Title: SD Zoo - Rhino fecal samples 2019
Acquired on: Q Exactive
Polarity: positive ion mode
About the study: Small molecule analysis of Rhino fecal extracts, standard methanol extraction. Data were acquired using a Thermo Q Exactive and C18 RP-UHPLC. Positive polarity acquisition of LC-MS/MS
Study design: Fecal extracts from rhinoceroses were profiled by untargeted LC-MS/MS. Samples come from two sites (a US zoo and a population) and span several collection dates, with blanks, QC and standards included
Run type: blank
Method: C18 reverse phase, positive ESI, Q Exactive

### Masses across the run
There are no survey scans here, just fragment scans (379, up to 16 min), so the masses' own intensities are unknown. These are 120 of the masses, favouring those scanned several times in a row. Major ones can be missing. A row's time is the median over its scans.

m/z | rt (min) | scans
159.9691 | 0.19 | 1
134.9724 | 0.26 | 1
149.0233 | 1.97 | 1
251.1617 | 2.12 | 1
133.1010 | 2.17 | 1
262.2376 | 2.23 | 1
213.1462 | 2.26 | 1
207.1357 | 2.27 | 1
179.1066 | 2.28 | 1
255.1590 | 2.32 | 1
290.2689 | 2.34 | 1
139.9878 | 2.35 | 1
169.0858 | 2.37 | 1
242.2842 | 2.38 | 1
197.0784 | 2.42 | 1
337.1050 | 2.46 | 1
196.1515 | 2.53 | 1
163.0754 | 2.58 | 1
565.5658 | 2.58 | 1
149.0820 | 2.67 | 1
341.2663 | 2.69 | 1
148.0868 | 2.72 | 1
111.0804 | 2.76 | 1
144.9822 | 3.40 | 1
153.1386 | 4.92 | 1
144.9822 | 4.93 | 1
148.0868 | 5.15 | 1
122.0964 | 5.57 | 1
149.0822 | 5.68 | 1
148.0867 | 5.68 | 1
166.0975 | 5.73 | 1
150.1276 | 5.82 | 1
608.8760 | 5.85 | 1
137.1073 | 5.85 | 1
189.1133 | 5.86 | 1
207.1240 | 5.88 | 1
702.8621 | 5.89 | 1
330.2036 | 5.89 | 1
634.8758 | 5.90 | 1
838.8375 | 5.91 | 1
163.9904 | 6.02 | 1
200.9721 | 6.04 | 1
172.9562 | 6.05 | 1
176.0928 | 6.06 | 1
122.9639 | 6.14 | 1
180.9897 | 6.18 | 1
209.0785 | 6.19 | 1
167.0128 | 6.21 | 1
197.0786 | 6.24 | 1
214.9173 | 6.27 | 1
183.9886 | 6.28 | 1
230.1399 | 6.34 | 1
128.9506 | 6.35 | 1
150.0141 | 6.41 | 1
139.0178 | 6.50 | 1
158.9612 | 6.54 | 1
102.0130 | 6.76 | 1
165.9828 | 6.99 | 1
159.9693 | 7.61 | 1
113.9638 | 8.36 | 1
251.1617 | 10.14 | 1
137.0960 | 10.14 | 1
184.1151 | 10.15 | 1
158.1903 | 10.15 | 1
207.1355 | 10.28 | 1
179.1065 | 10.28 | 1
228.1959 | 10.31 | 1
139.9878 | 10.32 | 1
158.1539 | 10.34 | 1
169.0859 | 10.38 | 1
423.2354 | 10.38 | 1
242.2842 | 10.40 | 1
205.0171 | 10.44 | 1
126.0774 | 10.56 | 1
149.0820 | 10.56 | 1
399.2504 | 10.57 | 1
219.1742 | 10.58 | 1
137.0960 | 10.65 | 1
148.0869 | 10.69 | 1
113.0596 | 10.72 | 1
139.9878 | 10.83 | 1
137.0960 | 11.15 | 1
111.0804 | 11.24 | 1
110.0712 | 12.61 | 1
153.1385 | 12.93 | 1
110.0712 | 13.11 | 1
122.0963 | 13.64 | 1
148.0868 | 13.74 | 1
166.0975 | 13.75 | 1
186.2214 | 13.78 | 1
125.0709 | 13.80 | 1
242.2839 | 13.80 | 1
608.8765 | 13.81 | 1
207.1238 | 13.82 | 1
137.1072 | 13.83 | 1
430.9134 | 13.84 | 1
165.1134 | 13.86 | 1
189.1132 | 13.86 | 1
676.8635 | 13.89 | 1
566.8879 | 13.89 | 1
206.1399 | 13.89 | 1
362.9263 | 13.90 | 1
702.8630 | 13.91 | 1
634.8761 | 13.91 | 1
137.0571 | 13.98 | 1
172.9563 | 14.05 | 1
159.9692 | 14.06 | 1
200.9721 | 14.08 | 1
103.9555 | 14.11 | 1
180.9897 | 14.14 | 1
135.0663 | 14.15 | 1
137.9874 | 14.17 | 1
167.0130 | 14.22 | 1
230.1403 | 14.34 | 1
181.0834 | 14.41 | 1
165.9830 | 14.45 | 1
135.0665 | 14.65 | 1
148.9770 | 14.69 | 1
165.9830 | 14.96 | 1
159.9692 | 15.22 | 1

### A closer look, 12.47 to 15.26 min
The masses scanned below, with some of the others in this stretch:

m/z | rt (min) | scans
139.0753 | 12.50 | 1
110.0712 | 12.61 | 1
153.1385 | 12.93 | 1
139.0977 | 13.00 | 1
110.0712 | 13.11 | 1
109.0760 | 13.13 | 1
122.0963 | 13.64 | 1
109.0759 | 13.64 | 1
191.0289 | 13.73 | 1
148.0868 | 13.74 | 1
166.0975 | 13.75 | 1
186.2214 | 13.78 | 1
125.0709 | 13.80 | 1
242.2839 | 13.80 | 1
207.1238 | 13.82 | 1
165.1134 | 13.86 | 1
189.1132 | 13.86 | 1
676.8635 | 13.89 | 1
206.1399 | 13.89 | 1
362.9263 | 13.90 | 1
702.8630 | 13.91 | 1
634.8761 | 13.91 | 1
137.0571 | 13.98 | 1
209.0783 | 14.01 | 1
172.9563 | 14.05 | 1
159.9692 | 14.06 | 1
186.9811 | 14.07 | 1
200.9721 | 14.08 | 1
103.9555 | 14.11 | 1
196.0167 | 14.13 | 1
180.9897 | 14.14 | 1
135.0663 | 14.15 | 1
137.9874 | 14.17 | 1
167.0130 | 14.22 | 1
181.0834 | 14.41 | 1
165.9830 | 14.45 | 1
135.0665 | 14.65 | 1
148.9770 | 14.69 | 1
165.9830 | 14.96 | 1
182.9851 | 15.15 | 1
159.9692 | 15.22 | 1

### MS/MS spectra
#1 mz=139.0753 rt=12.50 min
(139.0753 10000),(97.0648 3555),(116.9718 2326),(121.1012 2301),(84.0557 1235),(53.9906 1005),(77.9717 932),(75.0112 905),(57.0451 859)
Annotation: Losses from the precursor: C2H2O to 97.0648. Tentatively 3-Acetyl-2,5-dimethylfuran, CC(=O)c1cc(C)oc1C (C8H10O2, [M+H]+).

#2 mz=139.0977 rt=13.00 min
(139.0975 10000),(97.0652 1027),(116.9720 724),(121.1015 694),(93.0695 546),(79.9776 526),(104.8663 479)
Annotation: Tentative composition C6H11N4+.

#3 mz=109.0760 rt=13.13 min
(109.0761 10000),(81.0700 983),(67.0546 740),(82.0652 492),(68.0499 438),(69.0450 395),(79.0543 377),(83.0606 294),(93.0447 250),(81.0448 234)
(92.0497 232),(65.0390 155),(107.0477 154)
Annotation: Losses from the precursor: NH3 to 92.0497, HCN to 82.0652, C2H4 to 81.0448. The ion is C6H9N2+.

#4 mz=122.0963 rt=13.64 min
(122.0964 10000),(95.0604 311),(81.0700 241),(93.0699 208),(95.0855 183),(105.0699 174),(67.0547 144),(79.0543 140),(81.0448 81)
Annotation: Losses from the precursor: NH3 to 105.0699, HCN to 95.0855. The ion is C8H12N+.

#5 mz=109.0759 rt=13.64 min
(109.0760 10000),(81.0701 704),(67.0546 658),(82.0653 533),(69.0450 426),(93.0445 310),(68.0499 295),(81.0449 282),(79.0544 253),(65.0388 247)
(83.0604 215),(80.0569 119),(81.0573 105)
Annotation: Losses from the precursor: HCN to 82.0653, C2H4 to 81.0449. The ion is C6H9N2+.

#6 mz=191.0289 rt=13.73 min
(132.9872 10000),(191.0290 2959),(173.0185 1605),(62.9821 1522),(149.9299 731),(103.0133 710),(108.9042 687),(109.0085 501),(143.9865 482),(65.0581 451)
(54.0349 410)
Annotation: Likely inorganic or metal-containing ion.

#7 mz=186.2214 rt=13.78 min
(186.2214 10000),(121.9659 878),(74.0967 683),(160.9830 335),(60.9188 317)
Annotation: The ion is C12H28N+.

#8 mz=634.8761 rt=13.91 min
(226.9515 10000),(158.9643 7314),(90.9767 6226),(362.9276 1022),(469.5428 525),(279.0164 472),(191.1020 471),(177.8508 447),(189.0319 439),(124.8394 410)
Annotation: Likely salt cluster ion.

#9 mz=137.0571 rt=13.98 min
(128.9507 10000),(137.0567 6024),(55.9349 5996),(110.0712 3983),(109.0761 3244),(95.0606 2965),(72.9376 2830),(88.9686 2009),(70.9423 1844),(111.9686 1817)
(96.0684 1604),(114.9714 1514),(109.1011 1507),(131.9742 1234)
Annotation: By mass alone: 95.0606 C5H7N2+. No confident formula. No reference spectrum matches.

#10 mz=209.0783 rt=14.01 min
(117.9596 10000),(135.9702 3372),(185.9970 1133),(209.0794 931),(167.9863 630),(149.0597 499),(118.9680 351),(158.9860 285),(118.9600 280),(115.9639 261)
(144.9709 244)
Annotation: Tentative composition C9H14NaO4+. Possibly formed in the source. Much of the strong signal is not assigned to this ion.

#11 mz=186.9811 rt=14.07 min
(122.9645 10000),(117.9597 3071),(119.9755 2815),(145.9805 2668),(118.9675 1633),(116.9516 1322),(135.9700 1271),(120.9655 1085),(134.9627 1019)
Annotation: Likely inorganic or metal-containing ion.

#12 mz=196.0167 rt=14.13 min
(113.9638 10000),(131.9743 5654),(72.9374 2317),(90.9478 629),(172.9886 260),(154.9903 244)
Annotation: Likely inorganic or metal-containing ion.

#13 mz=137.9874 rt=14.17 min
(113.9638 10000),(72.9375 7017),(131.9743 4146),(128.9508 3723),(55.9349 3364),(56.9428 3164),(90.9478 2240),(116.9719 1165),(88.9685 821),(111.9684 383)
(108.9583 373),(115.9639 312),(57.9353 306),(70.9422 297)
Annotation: Likely inorganic or metal-containing ion.

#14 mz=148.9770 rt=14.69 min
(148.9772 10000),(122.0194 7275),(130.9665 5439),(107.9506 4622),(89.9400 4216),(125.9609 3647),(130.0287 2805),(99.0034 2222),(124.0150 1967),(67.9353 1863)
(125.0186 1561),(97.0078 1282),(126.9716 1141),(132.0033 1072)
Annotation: Likely inorganic or metal-containing ion.

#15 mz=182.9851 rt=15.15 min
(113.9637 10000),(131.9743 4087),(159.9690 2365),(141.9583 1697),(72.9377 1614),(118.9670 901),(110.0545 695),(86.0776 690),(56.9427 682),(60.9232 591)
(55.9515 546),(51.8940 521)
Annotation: Likely inorganic or metal-containing ion.

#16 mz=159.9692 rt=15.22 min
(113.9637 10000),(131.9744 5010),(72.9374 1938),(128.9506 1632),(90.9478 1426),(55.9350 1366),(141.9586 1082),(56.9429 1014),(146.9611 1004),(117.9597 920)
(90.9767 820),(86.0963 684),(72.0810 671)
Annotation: Likely inorganic or metal-containing ion.

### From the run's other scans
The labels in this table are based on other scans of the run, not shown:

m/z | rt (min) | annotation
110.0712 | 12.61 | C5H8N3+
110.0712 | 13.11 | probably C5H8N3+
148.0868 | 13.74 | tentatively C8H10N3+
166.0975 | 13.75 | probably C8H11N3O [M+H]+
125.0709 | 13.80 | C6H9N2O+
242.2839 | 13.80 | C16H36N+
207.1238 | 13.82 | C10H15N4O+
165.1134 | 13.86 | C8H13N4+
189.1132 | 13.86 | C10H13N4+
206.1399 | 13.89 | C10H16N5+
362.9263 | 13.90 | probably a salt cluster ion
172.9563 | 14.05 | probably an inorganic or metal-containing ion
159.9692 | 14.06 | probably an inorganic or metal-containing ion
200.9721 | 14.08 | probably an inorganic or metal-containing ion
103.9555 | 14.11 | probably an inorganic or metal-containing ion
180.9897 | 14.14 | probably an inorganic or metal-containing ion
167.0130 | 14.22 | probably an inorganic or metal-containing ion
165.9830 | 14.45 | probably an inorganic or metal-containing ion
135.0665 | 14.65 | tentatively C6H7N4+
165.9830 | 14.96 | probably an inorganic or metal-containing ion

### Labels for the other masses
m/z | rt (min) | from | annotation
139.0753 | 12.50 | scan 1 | tentatively 3-Acetyl-2,5-dimethylfuran, C8H10O2 [M+H]+
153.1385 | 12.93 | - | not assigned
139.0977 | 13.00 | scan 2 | tentatively C6H11N4+
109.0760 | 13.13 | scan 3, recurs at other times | C6H9N2+ (perhaps background, or a peak's tail)
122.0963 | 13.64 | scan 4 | C8H12N+
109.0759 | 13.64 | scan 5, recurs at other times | C6H9N2+ (perhaps background, or a peak's tail)
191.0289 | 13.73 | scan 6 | probably an inorganic or metal-containing ion
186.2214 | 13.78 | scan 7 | probably C12H28N+
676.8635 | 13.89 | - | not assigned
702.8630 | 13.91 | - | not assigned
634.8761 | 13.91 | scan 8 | probably a salt cluster ion
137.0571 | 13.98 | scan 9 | not assigned
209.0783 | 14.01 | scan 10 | tentatively C9H14NaO4+ (the spectrum may be mixed)
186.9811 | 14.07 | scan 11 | probably an inorganic or metal-containing ion
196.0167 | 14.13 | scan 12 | probably an inorganic or metal-containing ion
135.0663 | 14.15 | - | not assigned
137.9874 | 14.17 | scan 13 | probably an inorganic or metal-containing ion
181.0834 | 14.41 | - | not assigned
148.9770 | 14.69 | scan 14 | probably an inorganic or metal-containing ion
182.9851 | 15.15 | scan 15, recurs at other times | probably an inorganic or metal-containing ion (perhaps background, or a peak's tail)
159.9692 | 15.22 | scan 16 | probably an inorganic or metal-containing ion